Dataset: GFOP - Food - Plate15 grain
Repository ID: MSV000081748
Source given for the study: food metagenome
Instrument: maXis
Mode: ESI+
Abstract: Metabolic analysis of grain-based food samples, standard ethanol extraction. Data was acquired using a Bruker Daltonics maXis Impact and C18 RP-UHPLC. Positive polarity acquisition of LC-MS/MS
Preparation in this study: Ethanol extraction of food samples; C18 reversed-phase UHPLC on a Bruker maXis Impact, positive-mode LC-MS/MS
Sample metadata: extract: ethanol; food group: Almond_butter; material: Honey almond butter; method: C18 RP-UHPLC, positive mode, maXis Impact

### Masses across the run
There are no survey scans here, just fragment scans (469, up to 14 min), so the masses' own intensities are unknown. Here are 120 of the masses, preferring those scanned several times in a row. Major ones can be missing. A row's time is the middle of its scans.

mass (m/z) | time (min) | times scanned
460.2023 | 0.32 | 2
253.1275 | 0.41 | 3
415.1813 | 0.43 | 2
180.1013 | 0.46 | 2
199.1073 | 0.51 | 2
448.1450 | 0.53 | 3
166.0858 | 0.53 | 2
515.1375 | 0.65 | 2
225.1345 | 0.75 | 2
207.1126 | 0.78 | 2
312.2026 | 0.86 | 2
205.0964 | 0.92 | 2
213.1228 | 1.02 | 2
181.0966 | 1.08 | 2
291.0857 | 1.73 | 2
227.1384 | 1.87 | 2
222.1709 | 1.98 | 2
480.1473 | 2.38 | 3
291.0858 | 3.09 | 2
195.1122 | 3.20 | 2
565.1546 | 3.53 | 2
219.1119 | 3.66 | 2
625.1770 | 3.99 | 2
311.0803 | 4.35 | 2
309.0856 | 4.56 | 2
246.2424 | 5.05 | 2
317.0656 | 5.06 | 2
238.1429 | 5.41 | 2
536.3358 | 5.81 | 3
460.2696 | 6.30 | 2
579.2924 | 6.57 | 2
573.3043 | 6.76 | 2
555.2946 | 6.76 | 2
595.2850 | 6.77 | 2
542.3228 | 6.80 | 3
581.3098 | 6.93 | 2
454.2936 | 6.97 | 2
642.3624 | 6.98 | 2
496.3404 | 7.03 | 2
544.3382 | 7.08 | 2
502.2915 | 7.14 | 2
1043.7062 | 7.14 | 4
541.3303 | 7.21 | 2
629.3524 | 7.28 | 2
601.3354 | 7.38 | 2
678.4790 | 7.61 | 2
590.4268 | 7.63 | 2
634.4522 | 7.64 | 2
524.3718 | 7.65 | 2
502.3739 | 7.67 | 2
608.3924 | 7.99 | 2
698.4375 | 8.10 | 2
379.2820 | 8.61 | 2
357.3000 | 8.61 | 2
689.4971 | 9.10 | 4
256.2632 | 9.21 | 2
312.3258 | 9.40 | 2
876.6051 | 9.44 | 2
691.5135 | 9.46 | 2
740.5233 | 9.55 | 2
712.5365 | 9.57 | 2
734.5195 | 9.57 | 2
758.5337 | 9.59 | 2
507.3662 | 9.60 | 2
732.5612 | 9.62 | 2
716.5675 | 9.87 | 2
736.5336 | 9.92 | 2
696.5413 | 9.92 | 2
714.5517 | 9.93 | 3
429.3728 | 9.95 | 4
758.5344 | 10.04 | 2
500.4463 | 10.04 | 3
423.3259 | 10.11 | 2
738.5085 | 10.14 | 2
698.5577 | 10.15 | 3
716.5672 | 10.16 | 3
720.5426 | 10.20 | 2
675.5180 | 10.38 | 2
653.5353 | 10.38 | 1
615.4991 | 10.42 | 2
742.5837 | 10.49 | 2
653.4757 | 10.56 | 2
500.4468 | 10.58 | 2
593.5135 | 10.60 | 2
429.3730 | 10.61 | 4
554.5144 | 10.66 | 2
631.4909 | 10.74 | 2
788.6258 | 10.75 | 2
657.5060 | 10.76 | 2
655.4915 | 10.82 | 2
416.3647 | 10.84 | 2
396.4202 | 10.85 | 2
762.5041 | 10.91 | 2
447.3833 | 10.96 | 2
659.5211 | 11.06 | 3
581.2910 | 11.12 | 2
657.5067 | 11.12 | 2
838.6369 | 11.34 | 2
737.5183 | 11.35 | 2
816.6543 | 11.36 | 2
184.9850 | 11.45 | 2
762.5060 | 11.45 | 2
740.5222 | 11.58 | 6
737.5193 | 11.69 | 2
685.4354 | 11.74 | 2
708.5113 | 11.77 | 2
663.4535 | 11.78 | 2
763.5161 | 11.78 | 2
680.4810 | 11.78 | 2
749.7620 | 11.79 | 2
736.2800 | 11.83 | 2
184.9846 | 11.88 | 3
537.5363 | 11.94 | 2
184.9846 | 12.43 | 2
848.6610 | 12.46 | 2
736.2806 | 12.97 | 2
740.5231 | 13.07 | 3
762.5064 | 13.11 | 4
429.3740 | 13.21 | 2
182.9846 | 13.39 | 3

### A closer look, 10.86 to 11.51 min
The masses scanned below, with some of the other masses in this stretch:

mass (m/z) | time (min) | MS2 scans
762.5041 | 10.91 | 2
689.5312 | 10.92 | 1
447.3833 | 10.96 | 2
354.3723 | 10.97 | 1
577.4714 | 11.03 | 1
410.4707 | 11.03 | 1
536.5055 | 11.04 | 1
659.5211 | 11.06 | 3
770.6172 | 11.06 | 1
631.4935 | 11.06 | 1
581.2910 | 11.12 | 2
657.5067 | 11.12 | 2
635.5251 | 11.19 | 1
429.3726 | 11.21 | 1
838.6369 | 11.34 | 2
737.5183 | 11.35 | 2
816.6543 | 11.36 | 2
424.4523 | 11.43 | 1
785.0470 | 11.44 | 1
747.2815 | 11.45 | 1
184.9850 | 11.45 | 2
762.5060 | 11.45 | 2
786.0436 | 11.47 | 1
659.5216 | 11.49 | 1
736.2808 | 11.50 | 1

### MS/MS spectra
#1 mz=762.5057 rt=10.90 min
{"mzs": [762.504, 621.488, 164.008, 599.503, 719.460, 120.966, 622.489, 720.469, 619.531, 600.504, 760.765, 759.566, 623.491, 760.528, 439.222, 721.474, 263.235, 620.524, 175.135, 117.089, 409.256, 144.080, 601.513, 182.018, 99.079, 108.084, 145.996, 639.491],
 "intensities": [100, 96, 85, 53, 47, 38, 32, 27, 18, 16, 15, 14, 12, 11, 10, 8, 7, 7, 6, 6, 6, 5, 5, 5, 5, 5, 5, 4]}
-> Likely formula C41H74NO8P ([M+Na]+, ion C41H74NNaO8P+). Likely class: Glycerophospholipids.
Assigned peaks: 762.504: precursor | 719.460: C39H69NaO8P+ loss of C2H5N | 619.531: C39H71O5+ | 182.018: C2H10NNaO5P+ | 164.008: C2H8NNaO4P+ | 145.996: C2H6NNaO3P+ | 144.080: C10H10N+ | 99.079: C6H11O+

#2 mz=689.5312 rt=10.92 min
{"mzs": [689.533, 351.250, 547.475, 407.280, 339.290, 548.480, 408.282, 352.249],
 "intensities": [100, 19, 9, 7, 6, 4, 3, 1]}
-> Ion formula probably C40H74NaO7+.
Assigned peaks: 689.533: precursor | 547.475: C35H63O4+ | 407.280: C24H39O5+ | 339.290: C21H39O3+

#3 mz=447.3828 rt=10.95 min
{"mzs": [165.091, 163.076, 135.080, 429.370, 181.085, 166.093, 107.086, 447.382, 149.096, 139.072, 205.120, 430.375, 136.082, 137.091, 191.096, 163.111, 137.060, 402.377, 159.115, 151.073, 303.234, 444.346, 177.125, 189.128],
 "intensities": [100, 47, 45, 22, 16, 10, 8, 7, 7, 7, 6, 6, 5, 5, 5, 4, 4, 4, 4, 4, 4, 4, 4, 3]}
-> The ion is C29H51O3+. Likely class: Prenol lipids.
Assigned peaks: 447.382: precursor | 429.370: C29H49O2+ loss of H2O | 205.120: C13H17O2+ | 181.085: C10H13O3+ | 165.091: C10H13O2+ | 163.111: C11H15O+ | 163.076: C10H11O2+ | 149.096: C10H13O+ | 137.060: C8H9O2+ | 135.080: C9H11O+ | 107.086: C8H11+

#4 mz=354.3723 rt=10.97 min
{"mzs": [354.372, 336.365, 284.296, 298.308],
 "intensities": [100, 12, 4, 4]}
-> The ion is C23H48NO+.

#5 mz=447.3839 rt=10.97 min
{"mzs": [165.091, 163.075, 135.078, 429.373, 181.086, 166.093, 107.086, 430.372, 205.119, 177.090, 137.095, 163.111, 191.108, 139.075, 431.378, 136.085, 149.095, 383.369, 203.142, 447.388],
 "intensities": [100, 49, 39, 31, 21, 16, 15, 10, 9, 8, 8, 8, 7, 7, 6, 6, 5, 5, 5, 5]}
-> Likely formula C29H50O3 ([M+H]+, ion C29H51O3+).
Ranked candidates for C29H50O3 [M+H]+: Tocopherylquinone, CC1=C(C)C(=O)C(CCC(C)(O)CCCC(C)CCCC(C)CCCC(C)C)=C(C)C1=O (50%) | CC1=C(C)C(=O)C2(CCC(C)CCCC(C)CCCC(C)CCCC(C)C)OC2(C)C1=O (6%) | CC1=C(C)C2=C(CCC(C)(CCCC(C)CCCC(C)CCCC(C)C)O2)C(C)(O)C1=O (6%) | Cc1c(O)c(C)c2c(c1CO)OC(C)(CCCC(C)CCCC(C)CCCC(C)C)CC2 (5%) | CC1=C(C)C(C)(O)C(=O)C2=C1OC(C)(CCCC(C)CCCC(C)CCCC(C)C)CC2 (4%) | none of these (29%)
Assigned peaks: 429.373: C29H49O2+ loss of H2O | 203.142: C14H19O+ | 181.086: C10H13O3+ | 177.090: C11H13O2+ | 165.091: C10H13O2+ | 163.111: C11H15O+ | 163.075: C10H11O2+ | 149.095: C10H13O+ | 139.075: C8H11O2+ | 137.095: C9H13O+ | 107.086: C8H11+

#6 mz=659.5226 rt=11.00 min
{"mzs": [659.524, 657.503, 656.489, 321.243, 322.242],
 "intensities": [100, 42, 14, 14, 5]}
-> The ion is C39H72NaO6+. A better scan would help confirm this.

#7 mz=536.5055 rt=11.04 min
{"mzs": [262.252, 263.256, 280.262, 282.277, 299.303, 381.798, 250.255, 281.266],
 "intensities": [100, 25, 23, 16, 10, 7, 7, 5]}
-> Tentatively the lipid Cer 34:2;O2 (C34H65NO3, [M+H]+).
Assigned peaks: 282.277: C18H36NO+ | 280.262: C18H34NO+ | 262.252: C18H32N+

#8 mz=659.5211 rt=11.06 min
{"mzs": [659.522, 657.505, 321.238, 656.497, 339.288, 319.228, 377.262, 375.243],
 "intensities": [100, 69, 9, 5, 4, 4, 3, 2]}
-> The ion is C39H72NaO6+.

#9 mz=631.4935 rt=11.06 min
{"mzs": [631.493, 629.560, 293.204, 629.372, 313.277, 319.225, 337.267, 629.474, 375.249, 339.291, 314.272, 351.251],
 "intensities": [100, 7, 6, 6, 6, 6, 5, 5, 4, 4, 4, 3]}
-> Ion formula probably C39H67O6+.

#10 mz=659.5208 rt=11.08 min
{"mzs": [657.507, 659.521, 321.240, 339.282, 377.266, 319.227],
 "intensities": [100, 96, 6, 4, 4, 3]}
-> The ion is C39H72NaO6+.

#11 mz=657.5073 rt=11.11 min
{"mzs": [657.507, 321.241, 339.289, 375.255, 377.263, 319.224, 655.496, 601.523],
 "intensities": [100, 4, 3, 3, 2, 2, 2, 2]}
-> Likely formula C39H70O6 ([M+Na]+, ion C39H70NaO6+).
Assigned peaks: 657.507: precursor | 377.263: C21H38NaO4+ | 375.255: C23H35O4+ | 339.289: C21H39O3+

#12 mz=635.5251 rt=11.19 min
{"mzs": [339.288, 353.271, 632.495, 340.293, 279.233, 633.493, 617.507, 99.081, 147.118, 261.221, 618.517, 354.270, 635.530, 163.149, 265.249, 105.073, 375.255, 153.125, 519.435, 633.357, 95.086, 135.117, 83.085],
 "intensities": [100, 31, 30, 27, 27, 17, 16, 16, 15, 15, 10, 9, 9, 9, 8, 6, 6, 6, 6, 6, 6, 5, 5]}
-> Elutes with scan 11, and the two masses fit one molecule, C39H70O6, as [M+Na]+ there and [M+H]+ here. The ion is then C39H71O6+.
Assigned peaks: 617.507: C39H69O5+ loss of H2O | 519.435: C33H59O4+ | 353.271: C21H37O4+ | 339.288: C21H39O3+ | 279.233: C18H31O2+ | 261.221: C18H29O+ | 163.149: C12H19+ | 135.117: C10H15+ | 99.081: C6H11O+ | 95.086: C7H11+ | 83.085: C6H11+

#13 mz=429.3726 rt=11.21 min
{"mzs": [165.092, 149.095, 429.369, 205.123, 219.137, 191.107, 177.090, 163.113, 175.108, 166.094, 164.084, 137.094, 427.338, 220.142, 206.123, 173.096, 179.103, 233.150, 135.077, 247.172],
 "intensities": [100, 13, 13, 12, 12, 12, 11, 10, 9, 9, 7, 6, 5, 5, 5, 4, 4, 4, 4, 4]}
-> The ion is C29H49O2+.
Ranked candidates for C29H48O2 [M+H]+: Cc1c(C)c2c(c(C)c1O)CCC(C)(C=CCC(C)CCCC(C)CCCC(C)C)O2 (26%) | none of these (74%)
Assigned peaks: 429.369: precursor | 219.137: C14H19O2+ | 205.123: C13H17O2+ | 191.107: C12H15O2+ | 177.090: C11H13O2+ | 173.096: C12H13O+ | 165.092: C10H13O2+ | 149.095: C10H13O+

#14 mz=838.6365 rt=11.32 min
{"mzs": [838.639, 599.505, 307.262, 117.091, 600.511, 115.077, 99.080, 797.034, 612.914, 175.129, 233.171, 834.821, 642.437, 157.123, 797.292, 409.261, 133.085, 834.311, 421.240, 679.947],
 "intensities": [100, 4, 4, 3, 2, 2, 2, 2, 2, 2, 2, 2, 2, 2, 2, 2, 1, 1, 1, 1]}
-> Tentatively the lipid HexCer 40:1;O4 (C46H89NO10, [M+Na]+). This ion alone may not settle the call.
Assigned peaks: 838.639: precursor | 157.123: C9H17O2+ | 117.091: C6H13O2+ | 99.080: C6H11O+

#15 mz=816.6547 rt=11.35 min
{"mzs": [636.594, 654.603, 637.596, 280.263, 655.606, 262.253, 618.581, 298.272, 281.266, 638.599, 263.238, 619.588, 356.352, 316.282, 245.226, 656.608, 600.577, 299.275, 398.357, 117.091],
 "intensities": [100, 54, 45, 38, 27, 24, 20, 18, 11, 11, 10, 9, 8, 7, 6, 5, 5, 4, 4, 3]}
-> Elutes with scan 14, and the two masses fit one molecule, C46H89NO10, as [M+Na]+ there and [M+H]+ here. Tentatively the lipid HexCer 40:1;O4 (C46H89NO10, [M+H]+).
Assigned peaks: 654.603: C40H80NO5+ | 636.594: C40H78NO4+ | 618.581: C40H76NO3+ | 356.352: C22H46NO2+ | 316.282: C18H38NO3+ | 298.272: C18H36NO2+ | 280.263: C18H34NO+ | 263.238: C18H31O+ | 262.253: C18H32N+ | 245.226: C18H29+

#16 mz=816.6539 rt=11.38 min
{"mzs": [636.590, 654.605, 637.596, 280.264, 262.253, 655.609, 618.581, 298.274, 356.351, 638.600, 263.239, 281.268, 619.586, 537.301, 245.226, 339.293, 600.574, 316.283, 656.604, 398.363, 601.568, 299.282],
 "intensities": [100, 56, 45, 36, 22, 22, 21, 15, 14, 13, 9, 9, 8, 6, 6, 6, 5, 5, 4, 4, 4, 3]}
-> Elutes with scan 14, and the two masses fit one molecule, C46H89NO10, as [M+Na]+ there and [M+H]+ here. Tentatively the lipid HexCer 40:1;O4 (C46H89NO10, [M+H]+).
Assigned peaks: 654.605: C40H80NO5+ | 636.590: C40H78NO4+ | 618.581: C40H76NO3+ | 356.351: C22H46NO2+ | 316.283: C18H38NO3+ | 298.274: C18H36NO2+ | 280.264: C18H34NO+ | 262.253: C18H32N+ | 245.226: C18H29+

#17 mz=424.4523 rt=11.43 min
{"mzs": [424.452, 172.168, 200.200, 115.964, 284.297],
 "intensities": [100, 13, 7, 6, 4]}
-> Ion formula probably C28H58NO+.
Ranked candidates for C28H57NO [M+H]+: N-octadecyldecanamide, CCCCCCCCCCCCCCCCCCNC(=O)CCCCCCCCC (36%) | N-decyl-16-methylheptadecanamide, CCCCCCCCCCNC(=O)CCCCCCCCCCCCCCC(C)C (6%) | N-hexadecyldodecanamide, CCCCCCCCCCCCCCCCNC(=O)CCCCCCCCCCC (3%) | none of these (55%)
Assigned peaks: 424.452: precursor | 200.200: C12H26NO+ | 172.168: C10H22NO+

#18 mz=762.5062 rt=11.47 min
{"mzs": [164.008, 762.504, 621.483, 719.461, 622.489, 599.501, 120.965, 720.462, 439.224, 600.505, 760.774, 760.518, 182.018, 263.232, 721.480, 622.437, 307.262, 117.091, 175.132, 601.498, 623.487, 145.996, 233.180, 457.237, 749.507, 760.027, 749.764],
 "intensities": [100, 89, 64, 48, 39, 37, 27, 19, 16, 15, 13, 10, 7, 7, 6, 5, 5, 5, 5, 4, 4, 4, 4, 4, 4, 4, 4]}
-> Likely formula C41H74NO8P ([M+Na]+, ion C41H74NNaO8P+). Likely class: Glycerophospholipids.
Assigned peaks: 762.504: precursor | 719.461: C39H69NaO8P+ loss of C2H5N | 621.483: C39H66NaO4+ | 457.237: C23H38O7P+ | 263.232: C16H32NaO+ | 182.018: C2H10NNaO5P+ | 175.132: C9H19O3+ | 164.008: C2H8NNaO4P+ | 145.996: C2H6NNaO3P+ | 117.091: C6H13O2+

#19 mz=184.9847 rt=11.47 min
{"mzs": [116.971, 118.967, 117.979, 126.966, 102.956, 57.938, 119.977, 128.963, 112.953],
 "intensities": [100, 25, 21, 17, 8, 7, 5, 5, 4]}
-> Reads as inorganic or metal-containing ion.

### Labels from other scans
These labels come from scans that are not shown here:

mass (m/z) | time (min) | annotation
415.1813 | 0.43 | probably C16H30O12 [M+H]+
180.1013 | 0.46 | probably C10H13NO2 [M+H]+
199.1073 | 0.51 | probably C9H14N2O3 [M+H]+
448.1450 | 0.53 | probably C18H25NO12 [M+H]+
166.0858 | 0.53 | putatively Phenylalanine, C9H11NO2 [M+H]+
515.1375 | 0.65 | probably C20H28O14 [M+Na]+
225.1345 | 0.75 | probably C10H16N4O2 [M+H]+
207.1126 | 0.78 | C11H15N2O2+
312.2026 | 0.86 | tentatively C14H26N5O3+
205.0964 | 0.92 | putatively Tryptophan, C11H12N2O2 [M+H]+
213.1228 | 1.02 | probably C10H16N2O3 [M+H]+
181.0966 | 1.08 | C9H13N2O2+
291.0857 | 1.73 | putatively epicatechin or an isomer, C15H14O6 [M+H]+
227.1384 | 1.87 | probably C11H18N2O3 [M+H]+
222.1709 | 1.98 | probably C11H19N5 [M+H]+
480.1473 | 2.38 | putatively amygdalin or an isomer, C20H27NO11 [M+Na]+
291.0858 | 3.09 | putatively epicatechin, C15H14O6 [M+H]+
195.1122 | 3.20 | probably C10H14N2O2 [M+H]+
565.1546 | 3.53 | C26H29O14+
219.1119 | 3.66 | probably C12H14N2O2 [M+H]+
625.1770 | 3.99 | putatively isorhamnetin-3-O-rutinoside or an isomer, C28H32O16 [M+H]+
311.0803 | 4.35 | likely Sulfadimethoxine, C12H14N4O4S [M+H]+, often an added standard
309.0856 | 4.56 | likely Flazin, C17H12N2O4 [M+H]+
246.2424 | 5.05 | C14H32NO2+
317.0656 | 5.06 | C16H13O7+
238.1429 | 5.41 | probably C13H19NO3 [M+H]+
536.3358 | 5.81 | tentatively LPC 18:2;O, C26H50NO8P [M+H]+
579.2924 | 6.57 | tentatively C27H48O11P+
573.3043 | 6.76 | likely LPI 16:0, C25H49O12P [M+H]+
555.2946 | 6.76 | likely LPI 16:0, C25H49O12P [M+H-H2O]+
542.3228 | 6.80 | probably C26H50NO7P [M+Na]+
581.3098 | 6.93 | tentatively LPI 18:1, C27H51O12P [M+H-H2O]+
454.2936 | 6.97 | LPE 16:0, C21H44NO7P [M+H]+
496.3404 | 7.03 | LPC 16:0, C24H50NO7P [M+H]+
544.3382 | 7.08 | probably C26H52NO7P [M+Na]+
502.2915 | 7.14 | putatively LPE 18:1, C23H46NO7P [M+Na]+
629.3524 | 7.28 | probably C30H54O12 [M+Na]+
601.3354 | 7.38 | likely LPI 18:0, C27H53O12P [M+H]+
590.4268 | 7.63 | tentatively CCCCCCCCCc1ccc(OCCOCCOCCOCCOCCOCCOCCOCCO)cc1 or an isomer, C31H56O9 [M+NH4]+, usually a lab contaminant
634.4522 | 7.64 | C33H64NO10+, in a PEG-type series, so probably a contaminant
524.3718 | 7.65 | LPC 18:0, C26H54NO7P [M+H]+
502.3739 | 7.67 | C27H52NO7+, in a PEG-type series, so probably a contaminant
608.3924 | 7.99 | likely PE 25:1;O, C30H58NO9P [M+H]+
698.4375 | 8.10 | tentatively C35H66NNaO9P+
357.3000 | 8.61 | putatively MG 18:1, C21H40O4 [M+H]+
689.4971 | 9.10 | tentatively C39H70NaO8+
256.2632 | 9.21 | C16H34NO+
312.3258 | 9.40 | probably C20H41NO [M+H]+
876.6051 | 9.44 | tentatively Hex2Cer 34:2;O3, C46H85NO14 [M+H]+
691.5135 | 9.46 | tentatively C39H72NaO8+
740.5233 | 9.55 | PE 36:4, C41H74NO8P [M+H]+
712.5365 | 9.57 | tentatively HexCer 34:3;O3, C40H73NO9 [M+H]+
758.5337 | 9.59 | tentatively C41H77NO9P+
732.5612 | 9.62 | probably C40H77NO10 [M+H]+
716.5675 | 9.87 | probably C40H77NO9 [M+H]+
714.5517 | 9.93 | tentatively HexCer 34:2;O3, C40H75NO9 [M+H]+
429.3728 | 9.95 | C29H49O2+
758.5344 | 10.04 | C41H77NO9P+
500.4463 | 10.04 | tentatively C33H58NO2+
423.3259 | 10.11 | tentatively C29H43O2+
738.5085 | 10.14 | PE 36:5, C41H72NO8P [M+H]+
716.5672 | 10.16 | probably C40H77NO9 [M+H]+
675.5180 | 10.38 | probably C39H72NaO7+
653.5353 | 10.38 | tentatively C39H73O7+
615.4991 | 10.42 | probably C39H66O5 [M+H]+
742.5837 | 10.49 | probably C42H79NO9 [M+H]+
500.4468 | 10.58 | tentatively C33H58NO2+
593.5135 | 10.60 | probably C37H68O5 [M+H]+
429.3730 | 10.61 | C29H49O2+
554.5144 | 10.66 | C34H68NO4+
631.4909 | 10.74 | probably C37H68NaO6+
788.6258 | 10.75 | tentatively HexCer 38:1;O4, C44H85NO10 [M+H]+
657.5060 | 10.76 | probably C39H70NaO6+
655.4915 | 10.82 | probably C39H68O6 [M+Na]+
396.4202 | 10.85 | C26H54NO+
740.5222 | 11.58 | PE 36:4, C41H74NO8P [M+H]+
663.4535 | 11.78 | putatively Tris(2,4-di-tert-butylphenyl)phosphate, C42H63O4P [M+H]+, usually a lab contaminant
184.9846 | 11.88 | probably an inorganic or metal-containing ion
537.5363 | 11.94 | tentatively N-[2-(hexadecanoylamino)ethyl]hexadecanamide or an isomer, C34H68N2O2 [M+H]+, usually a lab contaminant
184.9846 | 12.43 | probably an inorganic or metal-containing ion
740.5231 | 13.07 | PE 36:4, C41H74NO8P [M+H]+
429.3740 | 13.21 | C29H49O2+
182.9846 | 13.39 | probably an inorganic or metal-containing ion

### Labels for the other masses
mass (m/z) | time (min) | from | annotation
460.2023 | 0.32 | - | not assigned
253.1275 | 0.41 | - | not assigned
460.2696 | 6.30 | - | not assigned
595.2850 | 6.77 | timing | probably [M+Na]+ of the molecule that gives 573.3043 (likely LPI 16:0)
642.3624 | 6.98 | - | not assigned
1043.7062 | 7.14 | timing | probably [2M+H]+ of the molecule that gives 544.3382 (C26H52NO7P)
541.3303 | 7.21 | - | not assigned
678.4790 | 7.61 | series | probably an ethoxylated polymer, one of a series 44.026 Da apart in neutral mass
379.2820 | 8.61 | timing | probably [M+Na]+ of the molecule that gives 357.3000 (putatively MG 18:1)
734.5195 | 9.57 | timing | probably [M+Na]+ of the molecule that gives 712.5365 (tentatively HexCer 34:3;O3)
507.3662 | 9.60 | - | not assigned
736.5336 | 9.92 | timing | probably [M+Na]+ of the molecule that gives 714.5517 (tentatively HexCer 34:2;O3)
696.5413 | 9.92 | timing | probably [M+H-H2O]+ of the molecule that gives 714.5517 (tentatively HexCer 34:2;O3)
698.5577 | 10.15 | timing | probably [M+H-H2O]+ of the molecule that gives 716.5672 (C40H77NO9)
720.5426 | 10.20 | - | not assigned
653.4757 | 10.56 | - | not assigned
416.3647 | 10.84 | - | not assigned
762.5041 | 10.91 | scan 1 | probably C41H74NO8P [M+Na]+
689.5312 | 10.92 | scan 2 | tentatively C40H74NaO7+
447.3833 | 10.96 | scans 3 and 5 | probably C29H50O3 [M+H]+
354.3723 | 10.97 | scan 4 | probably C23H48NO+
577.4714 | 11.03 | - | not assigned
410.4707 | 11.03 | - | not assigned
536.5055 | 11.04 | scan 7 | tentatively Cer 34:2;O2, C34H65NO3 [M+H]+
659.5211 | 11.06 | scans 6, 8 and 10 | probably C39H72NaO6+
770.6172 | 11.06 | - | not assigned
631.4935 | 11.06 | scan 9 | tentatively C39H67O6+
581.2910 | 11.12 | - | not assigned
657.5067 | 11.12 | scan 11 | probably C39H70O6 [M+Na]+
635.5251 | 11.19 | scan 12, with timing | probably [M+H]+ of the molecule that gives 657.5067 (C39H70O6)
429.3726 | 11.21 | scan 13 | C29H49O2+
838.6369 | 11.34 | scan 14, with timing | probably [M+Na]+ of the molecule that gives 816.6543 (tentatively HexCer 40:1;O4)
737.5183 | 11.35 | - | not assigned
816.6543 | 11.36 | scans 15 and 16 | tentatively HexCer 40:1;O4, C46H89NO10 [M+H]+
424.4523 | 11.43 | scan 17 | tentatively C28H58NO+
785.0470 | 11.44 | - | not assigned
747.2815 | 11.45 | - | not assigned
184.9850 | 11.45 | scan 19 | probably an inorganic or metal-containing ion
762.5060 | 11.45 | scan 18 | probably C41H74NO8P [M+Na]+
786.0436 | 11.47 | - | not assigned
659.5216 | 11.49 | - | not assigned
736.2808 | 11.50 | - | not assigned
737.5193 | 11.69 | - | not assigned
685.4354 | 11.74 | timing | probably [M+Na]+ of the molecule that gives 663.4535 (putatively Tris(2,4-di-tert-butylphenyl)phosphate), usually a lab contaminant
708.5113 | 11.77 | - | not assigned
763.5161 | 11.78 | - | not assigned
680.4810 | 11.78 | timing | probably [M+NH4]+ of the molecule that gives 663.4535 (putatively Tris(2,4-di-tert-butylphenyl)phosphate), usually a lab contaminant
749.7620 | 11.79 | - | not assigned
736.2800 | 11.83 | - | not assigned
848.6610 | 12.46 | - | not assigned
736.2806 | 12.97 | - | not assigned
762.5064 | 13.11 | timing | probably [M+Na]+ of the molecule that gives 740.5231 (PE 36:4)

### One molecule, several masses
- At 6.76 min, 2 masses probably come from one molecule, likely LPI 16:0 (C25H49O12P): 573.3043 [M+H]+ and 595.2850 [M+Na]+.
- At 7.08 min, 2 masses probably come from one molecule, C26H52NO7P: 544.3382 [M+Na]+ and 1043.7062 [2M+H]+.
- At 8.61 min, 2 masses probably come from one molecule, putatively MG 18:1 (C21H40O4): 357.3000 [M+H]+ and 379.2820 [M+Na]+.
- At 9.57 min, 2 masses probably come from one molecule, tentatively HexCer 34:3;O3 (C40H73NO9): 712.5365 [M+H]+ and 734.5195 [M+Na]+.
- At 9.93 min, 3 masses probably come from one molecule, tentatively HexCer 34:2;O3 (C40H75NO9): 714.5517 [M+H]+, 736.5336 [M+Na]+ and 696.5413 [M+H-H2O]+.
- At 10.16 min, 2 masses probably come from one molecule, C40H77NO9: 716.5672 [M+H]+ and 698.5577 [M+H-H2O]+.
- At 11.12 min, 2 masses probably come from one molecule, C39H70O6: 657.5067 [M+Na]+ and 635.5251 [M+H]+.
- At 11.36 min, 2 masses probably come from one molecule, tentatively HexCer 40:1;O4 (C46H89NO10): 816.6543 [M+H]+ and 838.6369 [M+Na]+.
- At 11.78 min, 3 masses probably come from one molecule, putatively Tris(2,4-di-tert-butylphenyl)phosphate (C42H63O4P), usually a lab contaminant: 663.4535 [M+H]+, 685.4354 [M+Na]+ and 680.4810 [M+NH4]+.
- At 13.07 min, 2 masses probably come from one molecule, PE 36:4 (C41H74NO8P): 740.5231 [M+H]+ and 762.5064 [M+Na]+.